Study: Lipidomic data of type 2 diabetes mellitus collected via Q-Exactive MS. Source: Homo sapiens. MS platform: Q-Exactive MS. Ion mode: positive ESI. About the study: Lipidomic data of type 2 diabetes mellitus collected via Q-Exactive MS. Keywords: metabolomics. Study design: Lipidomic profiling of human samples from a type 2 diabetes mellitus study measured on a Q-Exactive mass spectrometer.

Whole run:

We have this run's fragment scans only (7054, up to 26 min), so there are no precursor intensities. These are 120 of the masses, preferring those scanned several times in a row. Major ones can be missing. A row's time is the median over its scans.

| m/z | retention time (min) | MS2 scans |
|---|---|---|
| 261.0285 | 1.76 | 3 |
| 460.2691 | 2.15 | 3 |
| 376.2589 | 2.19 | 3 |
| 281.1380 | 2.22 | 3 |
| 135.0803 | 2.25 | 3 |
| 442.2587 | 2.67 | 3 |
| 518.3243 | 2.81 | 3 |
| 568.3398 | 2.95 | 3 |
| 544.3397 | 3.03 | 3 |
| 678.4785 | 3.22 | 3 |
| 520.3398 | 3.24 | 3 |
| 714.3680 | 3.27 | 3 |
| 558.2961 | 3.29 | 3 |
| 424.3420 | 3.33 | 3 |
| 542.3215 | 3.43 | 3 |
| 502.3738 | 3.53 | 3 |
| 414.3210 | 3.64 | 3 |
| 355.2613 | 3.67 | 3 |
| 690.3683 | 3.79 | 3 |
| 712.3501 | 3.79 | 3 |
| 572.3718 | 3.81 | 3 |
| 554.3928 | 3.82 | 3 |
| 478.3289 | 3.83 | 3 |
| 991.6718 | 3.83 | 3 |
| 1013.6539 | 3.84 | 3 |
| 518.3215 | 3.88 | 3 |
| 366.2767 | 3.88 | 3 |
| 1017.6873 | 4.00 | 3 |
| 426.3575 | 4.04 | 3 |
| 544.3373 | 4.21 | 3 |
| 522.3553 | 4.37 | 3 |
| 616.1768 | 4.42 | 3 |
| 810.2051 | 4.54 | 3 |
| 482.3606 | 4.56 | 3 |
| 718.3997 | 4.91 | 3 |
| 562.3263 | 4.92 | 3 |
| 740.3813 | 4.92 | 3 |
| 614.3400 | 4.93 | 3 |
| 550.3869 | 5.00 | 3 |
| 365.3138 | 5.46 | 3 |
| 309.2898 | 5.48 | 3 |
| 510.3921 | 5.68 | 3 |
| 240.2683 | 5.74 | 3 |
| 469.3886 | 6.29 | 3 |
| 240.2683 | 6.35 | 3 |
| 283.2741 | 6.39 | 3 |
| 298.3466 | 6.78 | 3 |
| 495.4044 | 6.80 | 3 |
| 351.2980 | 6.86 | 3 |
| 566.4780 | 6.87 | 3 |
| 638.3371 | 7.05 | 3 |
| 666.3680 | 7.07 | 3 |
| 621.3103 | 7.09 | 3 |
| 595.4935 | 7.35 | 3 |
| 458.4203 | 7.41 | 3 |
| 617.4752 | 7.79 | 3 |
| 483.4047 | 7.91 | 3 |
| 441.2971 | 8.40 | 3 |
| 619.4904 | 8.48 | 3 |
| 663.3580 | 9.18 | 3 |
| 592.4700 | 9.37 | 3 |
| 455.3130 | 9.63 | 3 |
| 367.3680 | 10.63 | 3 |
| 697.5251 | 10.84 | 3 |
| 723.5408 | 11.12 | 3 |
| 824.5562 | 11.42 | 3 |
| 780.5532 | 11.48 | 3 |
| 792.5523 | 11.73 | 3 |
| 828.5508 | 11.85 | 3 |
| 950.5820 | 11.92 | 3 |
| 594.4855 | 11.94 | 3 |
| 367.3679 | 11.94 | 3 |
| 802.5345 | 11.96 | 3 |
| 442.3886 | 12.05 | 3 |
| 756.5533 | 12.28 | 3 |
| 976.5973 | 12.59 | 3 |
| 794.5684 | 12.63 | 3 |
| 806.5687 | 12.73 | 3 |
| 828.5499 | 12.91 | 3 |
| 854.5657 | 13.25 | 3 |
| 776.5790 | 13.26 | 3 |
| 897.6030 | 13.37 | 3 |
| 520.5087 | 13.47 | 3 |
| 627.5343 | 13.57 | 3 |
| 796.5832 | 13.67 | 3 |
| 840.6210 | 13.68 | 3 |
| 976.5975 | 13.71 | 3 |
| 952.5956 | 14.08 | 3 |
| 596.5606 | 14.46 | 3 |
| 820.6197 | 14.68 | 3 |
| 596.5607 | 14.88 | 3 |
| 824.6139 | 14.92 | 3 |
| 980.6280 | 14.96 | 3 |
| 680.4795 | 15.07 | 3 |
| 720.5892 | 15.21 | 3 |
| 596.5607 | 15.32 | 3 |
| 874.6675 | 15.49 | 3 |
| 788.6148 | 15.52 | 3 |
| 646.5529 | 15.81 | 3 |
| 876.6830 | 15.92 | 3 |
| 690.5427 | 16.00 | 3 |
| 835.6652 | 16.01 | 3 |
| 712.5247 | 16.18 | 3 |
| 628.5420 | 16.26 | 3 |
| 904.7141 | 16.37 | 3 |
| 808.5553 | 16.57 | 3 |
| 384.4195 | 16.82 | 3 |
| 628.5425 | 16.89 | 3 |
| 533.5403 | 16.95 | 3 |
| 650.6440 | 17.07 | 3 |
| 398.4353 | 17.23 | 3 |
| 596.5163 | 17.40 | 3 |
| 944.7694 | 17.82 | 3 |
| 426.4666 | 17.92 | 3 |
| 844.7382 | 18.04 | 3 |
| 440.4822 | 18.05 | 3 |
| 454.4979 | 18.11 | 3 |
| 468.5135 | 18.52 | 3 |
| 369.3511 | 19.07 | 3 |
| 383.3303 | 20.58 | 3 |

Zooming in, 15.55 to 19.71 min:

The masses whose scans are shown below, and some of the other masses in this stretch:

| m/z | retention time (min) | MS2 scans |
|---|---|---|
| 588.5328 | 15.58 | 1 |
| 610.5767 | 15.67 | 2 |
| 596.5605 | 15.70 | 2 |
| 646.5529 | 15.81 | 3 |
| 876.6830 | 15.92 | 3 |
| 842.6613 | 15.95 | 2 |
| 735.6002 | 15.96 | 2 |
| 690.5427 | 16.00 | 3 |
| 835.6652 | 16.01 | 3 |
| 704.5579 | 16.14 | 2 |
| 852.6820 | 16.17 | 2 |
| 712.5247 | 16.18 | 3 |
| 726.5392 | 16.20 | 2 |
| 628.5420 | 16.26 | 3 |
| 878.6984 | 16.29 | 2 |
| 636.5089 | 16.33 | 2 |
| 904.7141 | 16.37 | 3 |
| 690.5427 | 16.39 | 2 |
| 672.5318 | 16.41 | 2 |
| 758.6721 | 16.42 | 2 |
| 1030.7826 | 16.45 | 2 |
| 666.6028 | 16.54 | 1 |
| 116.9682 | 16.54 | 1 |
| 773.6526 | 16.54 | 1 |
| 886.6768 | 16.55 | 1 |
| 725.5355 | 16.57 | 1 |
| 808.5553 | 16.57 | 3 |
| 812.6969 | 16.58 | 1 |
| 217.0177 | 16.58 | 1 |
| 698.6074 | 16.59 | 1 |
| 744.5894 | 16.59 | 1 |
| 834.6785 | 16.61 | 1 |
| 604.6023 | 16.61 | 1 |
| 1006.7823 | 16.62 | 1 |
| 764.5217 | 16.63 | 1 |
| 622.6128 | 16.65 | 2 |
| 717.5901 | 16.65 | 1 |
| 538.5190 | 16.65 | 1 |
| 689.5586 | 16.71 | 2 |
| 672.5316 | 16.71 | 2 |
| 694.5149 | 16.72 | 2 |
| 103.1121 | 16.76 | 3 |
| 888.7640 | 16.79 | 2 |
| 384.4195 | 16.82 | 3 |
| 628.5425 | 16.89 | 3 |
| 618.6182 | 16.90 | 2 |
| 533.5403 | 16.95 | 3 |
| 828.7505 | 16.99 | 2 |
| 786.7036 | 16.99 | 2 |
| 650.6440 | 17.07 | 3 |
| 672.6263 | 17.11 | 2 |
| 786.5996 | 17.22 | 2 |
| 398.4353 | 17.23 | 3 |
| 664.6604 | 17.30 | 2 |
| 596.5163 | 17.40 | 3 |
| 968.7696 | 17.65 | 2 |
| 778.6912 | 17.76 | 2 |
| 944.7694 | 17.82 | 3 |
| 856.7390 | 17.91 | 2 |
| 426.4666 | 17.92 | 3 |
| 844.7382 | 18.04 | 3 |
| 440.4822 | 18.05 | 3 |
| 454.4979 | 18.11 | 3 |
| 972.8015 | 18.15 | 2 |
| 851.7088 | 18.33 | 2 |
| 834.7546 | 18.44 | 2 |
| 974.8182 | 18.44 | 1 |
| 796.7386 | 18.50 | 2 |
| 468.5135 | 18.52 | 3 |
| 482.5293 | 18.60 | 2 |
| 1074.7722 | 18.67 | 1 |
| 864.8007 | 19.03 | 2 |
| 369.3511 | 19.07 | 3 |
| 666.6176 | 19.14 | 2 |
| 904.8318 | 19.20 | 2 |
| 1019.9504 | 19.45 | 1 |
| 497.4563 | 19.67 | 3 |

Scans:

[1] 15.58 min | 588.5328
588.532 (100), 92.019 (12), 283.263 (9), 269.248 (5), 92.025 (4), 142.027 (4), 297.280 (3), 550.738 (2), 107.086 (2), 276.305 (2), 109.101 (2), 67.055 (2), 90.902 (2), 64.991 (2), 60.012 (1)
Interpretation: The ion is C36H71NNaO3+. Confidence 0.98. Likely class: Sphingolipids. This ion alone may not settle the call.
Annotated peaks:
- 67.055 C5H7+
- 92.025 C6H4O+•
- 107.086 C8H11+
- 109.101 C8H13+
- 269.248 C17H33O2+
- 283.263 C18H35O2+
- 297.280 C19H37O2+
- 588.532 C36H71NNaO3+ precursor

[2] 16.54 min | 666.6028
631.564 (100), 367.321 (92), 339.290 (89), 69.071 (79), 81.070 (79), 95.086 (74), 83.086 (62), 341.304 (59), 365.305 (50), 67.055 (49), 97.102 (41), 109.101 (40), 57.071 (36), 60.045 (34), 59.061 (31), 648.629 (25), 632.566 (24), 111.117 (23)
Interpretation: The ion is C41H80NO5+. Confidence 1.00. Likely class: Glycerolipids.
Annotated peaks:
- 57.071 C4H9+
- 67.055 C5H7+
- 69.071 C5H9+
- 81.070 C6H9+
- 83.086 C6H11+
- 95.086 C7H11+
- 97.102 C7H13+
- 109.101 C8H13+
- 111.117 C8H15+
- 339.290 C21H39O3+
- 367.321 C23H43O3+

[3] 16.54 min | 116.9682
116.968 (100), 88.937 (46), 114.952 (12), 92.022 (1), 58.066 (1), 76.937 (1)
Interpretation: Likely inorganic or metal-containing ion. Confidence 0.80.

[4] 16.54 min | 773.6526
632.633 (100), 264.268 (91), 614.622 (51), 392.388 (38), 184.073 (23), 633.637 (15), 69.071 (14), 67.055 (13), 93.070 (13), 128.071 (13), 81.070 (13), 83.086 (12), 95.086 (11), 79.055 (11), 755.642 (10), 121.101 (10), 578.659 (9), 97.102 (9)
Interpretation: The ion is C44H90N2O6P+.

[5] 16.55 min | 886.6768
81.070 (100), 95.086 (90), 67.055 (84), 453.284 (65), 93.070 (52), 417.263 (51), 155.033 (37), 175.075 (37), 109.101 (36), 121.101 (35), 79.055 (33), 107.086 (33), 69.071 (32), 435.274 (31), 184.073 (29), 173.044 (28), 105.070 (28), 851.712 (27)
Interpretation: Fragments with one fitting formula: 121.101 C9H13+, 109.101 C8H13+, 107.086 C8H11+, 105.070 C8H9+, 95.086 C7H11+, 93.070 C7H9+, 81.070 C6H9+, 79.055 C6H7+, 69.071 C5H9+, 67.055 C5H7+. Formula: undetermined. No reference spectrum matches.

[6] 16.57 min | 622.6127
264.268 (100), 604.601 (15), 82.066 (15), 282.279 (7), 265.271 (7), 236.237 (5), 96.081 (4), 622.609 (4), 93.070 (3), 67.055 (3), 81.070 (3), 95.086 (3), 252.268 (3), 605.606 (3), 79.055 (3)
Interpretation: ceramide; Cer 18:1;O2/22:0; C40H79NO3; [M+H]+. Double-bond positions are not determined.
Annotated peaks:
- 82.066 C5H8N+
- 282.279 C18H36NO+
- 622.609 C40H80NO3+ precursor

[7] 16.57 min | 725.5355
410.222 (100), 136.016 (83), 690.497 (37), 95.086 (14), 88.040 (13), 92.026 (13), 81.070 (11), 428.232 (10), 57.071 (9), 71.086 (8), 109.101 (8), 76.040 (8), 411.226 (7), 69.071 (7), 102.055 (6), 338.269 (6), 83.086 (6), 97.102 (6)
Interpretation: Fragments with one fitting formula: 109.101 C8H13+, 102.055 C4H8NO2+, 97.102 C7H13+, 95.086 C7H11+, 88.040 C3H6NO2+, 83.086 C6H11+, 81.070 C6H9+, 76.040 C2H6NO2+, 71.086 C5H11+, 69.071 C5H9+. Formula: undetermined. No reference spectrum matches.

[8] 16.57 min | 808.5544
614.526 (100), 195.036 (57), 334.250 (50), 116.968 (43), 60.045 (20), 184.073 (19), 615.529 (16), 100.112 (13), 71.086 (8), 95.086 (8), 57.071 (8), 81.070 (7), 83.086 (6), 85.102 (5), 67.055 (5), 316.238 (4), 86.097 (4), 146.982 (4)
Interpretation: Fragments with one fitting formula: 100.112 C6H14N+, 95.086 C7H11+, 83.086 C6H11+, 81.070 C6H9+, 71.086 C5H11+, 60.045 C2H6NO+. Formula: undetermined. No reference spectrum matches.

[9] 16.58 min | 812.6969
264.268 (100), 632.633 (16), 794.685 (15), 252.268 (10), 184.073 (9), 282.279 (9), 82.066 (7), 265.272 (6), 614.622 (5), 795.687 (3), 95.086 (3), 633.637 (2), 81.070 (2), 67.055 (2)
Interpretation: Fragments are those of a hexosylceramide. Mass fits HexCer 18:1;O2/24:0, C48H93NO8, as [M+H]+.
Annotated peaks:
- 82.066 C5H8N+

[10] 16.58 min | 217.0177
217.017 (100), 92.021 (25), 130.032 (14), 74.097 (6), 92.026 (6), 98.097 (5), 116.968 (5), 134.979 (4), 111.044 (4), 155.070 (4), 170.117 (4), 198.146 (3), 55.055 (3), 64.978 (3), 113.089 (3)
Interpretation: Likely inorganic or metal-containing ion. A better scan would help confirm this. Confidence 0.78.

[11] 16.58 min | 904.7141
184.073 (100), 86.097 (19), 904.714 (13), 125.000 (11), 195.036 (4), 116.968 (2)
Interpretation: Likely formula C54H98NO7P ([M+H]+, ion C54H99NO7P+). Confidence 0.88.
Annotated peaks:
- 86.097 C5H12N+
- 125.000 C2H6O4P+
- 184.073 C5H15NO4P+
- 904.714 C54H99NO7P+ precursor

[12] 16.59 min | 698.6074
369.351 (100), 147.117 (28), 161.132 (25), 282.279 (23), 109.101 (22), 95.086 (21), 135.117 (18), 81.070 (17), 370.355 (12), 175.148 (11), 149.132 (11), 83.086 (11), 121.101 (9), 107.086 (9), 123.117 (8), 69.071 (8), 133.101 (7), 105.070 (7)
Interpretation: The ion is C45H80NO4+. Confidence 0.91. Likely class: Steroids and steroid derivatives.
Annotated peaks:
- 69.071 C5H9+
- 81.070 C6H9+
- 83.086 C6H11+
- 95.086 C7H11+
- 105.070 C8H9+
- 107.086 C8H11+
- 109.101 C8H13+
- 121.101 C9H13+
- 123.117 C9H15+
- 133.101 C10H13+
- 135.117 C10H15+
- 147.117 C11H15+
- 149.132 C11H17+
- 161.132 C12H17+
- 175.148 C13H19+

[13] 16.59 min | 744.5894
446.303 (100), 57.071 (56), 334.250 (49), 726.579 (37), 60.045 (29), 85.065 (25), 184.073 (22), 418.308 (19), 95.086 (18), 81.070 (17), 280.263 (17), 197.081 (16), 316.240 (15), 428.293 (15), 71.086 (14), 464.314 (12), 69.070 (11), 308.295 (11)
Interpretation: Ion formula probably C47H79NNaO4+. This ion alone may not settle the call. Confidence 0.60.
Annotated peaks:
- 57.071 C4H9+
- 60.045 C2H6NO+
- 69.070 C5H9+
- 71.086 C5H11+
- 81.070 C6H9+
- 85.065 C5H9O+
- 95.086 C7H11+
- 197.081 C10H13O4+
- 280.263 C18H34NO+
- 308.295 C20H38NO+
- 316.240 C21H32O2+•
- 334.250 C22H33NNa+
- 418.308 C27H41NNaO+
- 428.293 C28H39NNaO+
- 446.303 C28H41NNaO2+
- 464.314 C28H43NNaO3+
- 726.579 C47H77NNaO3+

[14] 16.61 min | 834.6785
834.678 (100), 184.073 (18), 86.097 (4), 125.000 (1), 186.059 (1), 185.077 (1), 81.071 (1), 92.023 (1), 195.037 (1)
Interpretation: Appears at about the same time as scan 9, and the two masses fit one molecule, C48H93NO8, as [M+H]+ there and [M+Na]+ here. Without that clue: Fragments with one fitting formula: 86.097 C5H12N+, 81.071 C6H9+. Formula: undetermined. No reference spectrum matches.

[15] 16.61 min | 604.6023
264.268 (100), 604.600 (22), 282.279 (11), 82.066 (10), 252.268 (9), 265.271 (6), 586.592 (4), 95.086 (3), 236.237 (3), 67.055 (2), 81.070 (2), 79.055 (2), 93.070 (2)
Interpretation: Elutes with scan 6, and together they fit one molecule, C40H79NO3, as [M+H]+ there and [M+H-H2O]+ here. So this ion is probably C40H78NO2+.

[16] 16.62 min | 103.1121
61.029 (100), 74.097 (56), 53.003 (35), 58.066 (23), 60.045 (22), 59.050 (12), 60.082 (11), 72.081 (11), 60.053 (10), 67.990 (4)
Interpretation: Fragments with one fitting formula: 74.097 C4H12N+, 72.081 C4H10N+. Formula: undetermined. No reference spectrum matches.

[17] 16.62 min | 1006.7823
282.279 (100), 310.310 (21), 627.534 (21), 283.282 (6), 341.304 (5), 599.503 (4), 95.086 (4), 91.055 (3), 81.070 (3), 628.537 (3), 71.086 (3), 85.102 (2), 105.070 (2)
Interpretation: The ion is C59H109NO9P+.

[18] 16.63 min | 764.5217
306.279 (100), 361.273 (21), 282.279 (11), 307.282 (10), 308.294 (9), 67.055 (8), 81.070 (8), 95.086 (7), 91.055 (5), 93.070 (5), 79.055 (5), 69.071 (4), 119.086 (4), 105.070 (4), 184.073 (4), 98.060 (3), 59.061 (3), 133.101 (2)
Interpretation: Ion formula probably C43H75NO8P+.

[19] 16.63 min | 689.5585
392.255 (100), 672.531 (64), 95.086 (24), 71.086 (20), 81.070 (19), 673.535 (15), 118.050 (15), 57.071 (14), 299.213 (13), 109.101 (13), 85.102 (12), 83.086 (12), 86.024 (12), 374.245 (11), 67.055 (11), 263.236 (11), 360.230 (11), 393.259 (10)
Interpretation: Fragments with one fitting formula: 118.050 C4H8NO3+, 109.101 C8H13+, 95.086 C7H11+, 86.024 C3H4NO2+, 85.102 C6H13+, 83.086 C6H11+, 81.070 C6H9+, 71.086 C5H11+, 67.055 C5H7+. Ranked ion formulas (unconfirmed): C40H73N4O5+ 0.35. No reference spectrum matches.

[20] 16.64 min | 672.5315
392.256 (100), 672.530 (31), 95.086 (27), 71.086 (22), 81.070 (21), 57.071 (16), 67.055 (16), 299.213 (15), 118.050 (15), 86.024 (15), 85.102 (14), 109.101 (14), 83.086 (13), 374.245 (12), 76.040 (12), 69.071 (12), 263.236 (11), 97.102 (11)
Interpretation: Fragments with one fitting formula: 118.050 C4H8NO3+, 109.101 C8H13+, 97.102 C7H13+, 95.086 C7H11+, 86.024 C3H4NO2+, 85.102 C6H13+, 83.086 C6H11+, 81.070 C6H9+, 76.040 C2H6NO2+, 71.086 C5H11+, 69.071 C5H9+, 67.055 C5H7+. Formula: undetermined. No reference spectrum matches.

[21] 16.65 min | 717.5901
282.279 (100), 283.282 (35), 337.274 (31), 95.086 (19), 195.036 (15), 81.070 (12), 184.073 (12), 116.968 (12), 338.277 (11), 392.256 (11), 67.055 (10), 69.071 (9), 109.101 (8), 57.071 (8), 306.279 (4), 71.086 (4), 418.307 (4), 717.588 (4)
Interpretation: Fragments with one fitting formula: 109.101 C8H13+, 95.086 C7H11+, 81.070 C6H9+, 69.071 C5H9+, 67.055 C5H7+. Formula: undetermined. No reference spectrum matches.

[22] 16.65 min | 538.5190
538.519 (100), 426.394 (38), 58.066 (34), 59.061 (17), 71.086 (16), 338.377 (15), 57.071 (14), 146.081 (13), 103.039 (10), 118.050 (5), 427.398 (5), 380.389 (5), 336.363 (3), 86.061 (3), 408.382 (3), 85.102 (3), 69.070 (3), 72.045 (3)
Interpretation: Ion formula probably C34H68NO3+. The call may need more than this one scan. Confidence 0.55.
Annotated peaks:
- 57.071 C4H9+
- 58.066 C3H8N+
- 69.070 C5H9+
- 71.086 C5H11+
- 72.045 C3H6NO+
- 85.102 C6H13+
- 86.061 C4H8NO+
- 103.039 C4H7O3+
- 118.050 C4H8NO3+
- 146.081 C6H12NO3+
- 336.363 C23H46N+
- 380.389 C25H50NO+
- 538.519 C34H68NO3+ precursor

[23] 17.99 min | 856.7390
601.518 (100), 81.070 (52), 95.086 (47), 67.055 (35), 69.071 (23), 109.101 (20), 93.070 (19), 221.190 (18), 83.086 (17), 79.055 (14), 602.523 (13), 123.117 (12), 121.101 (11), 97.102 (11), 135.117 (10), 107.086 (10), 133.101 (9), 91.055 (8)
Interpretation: The ion is C54H98NO6+. Confidence 0.97. Likely class: Glycerolipids.
Annotated peaks:
- 67.055 C5H7+
- 69.071 C5H9+
- 79.055 C6H7+
- 81.070 C6H9+
- 83.086 C6H11+
- 91.055 C7H7+
- 93.070 C7H9+
- 95.086 C7H11+
- 97.102 C7H13+
- 107.086 C8H11+
- 109.101 C8H13+
- 121.101 C9H13+
- 123.117 C9H15+
- 133.101 C10H13+
- 135.117 C10H15+
- 221.190 C15H25O+

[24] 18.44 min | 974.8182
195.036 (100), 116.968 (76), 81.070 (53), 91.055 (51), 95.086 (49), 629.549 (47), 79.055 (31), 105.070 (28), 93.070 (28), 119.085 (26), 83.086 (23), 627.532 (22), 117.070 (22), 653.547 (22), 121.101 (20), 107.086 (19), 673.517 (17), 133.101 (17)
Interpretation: The ion is C63H108NO6+. Confidence 1.00.
Annotated peaks:
- 79.055 C6H7+
- 81.070 C6H9+
- 83.086 C6H11+
- 91.055 C7H7+
- 93.070 C7H9+
- 95.086 C7H11+
- 105.070 C8H9+
- 107.086 C8H11+
- 117.070 C9H9+
- 119.085 C9H11+
- 121.101 C9H13+
- 133.101 C10H13+

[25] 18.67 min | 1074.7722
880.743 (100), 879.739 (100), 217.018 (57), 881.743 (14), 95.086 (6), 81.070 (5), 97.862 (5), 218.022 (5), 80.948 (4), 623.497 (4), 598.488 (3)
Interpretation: Fragments with one fitting formula: 95.086 C7H11+, 81.070 C6H9+. Formula: undetermined. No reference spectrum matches.

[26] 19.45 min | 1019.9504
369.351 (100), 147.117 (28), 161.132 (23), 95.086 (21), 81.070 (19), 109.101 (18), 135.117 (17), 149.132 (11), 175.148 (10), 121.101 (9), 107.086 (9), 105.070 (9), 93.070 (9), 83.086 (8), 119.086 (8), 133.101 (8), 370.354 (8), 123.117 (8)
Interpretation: Fragments with one fitting formula: 135.117 C10H15+, 133.101 C10H13+, 123.117 C9H15+, 121.101 C9H13+, 119.086 C9H11+, 109.101 C8H13+, 107.086 C8H11+, 105.070 C8H9+, 95.086 C7H11+, 93.070 C7H9+, 83.086 C6H11+, 81.070 C6H9+. Formula: undetermined. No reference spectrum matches.

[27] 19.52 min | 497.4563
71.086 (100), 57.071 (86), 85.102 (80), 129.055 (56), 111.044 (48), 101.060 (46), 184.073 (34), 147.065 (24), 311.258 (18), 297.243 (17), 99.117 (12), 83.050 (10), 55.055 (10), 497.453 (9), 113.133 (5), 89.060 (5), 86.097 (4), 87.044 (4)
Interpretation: Fragments with one fitting formula: 129.055 C6H9O3+, 111.044 C6H7O2+, 101.060 C5H9O2+, 99.117 C7H15+, 85.102 C6H13+, 83.050 C5H7O+, 71.086 C5H11+. Formula: undetermined. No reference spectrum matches.

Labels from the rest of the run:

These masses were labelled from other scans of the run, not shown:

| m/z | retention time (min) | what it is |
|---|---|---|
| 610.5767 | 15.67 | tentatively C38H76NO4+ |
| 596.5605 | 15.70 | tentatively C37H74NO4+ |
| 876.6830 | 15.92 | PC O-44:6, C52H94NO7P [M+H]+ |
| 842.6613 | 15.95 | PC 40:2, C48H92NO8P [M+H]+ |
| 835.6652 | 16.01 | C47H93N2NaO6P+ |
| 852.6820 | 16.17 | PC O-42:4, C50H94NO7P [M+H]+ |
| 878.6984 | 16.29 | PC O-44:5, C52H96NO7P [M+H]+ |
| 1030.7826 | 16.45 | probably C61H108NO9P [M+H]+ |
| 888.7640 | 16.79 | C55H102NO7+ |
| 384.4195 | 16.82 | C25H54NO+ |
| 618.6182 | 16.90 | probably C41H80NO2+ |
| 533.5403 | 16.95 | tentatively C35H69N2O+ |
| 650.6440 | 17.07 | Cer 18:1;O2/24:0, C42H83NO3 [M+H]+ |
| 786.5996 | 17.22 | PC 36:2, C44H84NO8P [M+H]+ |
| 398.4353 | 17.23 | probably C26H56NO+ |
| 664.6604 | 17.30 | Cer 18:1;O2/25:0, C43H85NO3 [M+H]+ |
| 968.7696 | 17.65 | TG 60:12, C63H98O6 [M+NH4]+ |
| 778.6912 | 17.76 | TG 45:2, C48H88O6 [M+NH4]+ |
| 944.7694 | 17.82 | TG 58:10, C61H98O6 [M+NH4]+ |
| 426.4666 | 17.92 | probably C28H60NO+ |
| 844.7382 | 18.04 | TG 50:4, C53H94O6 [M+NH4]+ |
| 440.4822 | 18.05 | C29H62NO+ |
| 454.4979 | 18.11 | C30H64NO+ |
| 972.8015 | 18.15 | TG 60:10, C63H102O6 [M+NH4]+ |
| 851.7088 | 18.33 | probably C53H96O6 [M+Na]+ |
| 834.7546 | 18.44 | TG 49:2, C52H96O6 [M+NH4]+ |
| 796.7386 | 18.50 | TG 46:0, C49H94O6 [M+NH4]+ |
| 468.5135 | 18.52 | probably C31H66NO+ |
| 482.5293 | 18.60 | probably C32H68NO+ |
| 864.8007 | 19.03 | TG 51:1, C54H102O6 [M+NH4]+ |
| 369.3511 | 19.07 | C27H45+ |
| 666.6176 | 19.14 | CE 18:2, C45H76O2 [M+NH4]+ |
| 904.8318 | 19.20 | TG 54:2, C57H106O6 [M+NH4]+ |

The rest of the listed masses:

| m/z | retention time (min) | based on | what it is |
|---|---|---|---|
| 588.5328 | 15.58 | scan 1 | probably C36H71NNaO3+ |
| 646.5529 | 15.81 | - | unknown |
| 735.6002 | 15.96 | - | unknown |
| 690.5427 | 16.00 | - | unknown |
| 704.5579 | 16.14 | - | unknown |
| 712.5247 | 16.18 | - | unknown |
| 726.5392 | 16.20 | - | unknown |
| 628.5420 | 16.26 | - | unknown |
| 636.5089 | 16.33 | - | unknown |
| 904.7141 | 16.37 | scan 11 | probably C54H98NO7P [M+H]+ |
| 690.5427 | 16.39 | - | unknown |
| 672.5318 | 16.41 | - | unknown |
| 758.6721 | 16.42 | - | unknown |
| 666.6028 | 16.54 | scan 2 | C41H80NO5+ |
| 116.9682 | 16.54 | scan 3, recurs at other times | probably an inorganic or metal-containing ion (perhaps background, or a peak's tail) |
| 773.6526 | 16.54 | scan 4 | probably C44H90N2O6P+ |
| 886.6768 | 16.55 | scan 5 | unknown |
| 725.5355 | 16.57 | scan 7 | unknown |
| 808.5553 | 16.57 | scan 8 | unknown |
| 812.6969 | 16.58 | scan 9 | HexCer 18:1;O2/24:0, C48H93NO8 [M+H]+ |
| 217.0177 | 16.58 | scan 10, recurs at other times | probably an inorganic or metal-containing ion (perhaps background, or a peak's tail) |
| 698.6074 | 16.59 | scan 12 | C45H80NO4+ |
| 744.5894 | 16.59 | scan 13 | tentatively C47H79NNaO4+ |
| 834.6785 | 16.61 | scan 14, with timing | probably [M+Na]+ of the molecule that gives 812.6969 (HexCer 18:1;O2/24:0) |
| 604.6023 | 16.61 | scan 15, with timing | probably [M+H-H2O]+ of the molecule that gives 622.6128 (Cer 18:1;O2/22:0) |
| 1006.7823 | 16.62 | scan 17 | probably C59H109NO9P+ |
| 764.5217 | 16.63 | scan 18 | tentatively C43H75NO8P+ |
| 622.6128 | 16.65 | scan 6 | Cer 18:1;O2/22:0, C40H79NO3 [M+H]+ |
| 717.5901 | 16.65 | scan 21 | unknown |
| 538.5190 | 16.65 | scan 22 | tentatively C34H68NO3+ |
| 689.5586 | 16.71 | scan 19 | unknown |
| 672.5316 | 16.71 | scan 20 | unknown |
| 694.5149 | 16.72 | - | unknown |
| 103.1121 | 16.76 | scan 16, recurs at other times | unknown (perhaps background, or a peak's tail) |
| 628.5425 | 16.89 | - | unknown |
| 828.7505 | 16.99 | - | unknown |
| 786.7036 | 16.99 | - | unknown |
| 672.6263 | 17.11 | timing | probably [M+Na]+ of the molecule that gives 650.6440 (Cer 18:1;O2/24:0) |
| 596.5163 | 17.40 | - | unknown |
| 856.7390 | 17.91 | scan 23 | C54H98NO6+ |
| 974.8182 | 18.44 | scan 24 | C63H108NO6+ |
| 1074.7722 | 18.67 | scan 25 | unknown |
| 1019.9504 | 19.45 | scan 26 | unknown |
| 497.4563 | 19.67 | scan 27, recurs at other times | unknown (perhaps background, or a peak's tail) |

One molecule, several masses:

- At 16.58 min, 2 masses probably come from one molecule, HexCer 18:1;O2/24:0 (C48H93NO8): 812.6969 [M+H]+ and 834.6785 [M+Na]+.
- At 16.65 min, 2 masses probably come from one molecule, Cer 18:1;O2/22:0 (C40H79NO3): 622.6128 [M+H]+ and 604.6023 [M+H-H2O]+.
- At 17.07 min, 2 masses probably come from one molecule, Cer 18:1;O2/24:0 (C42H83NO3): 650.6440 [M+H]+ and 672.6263 [M+Na]+.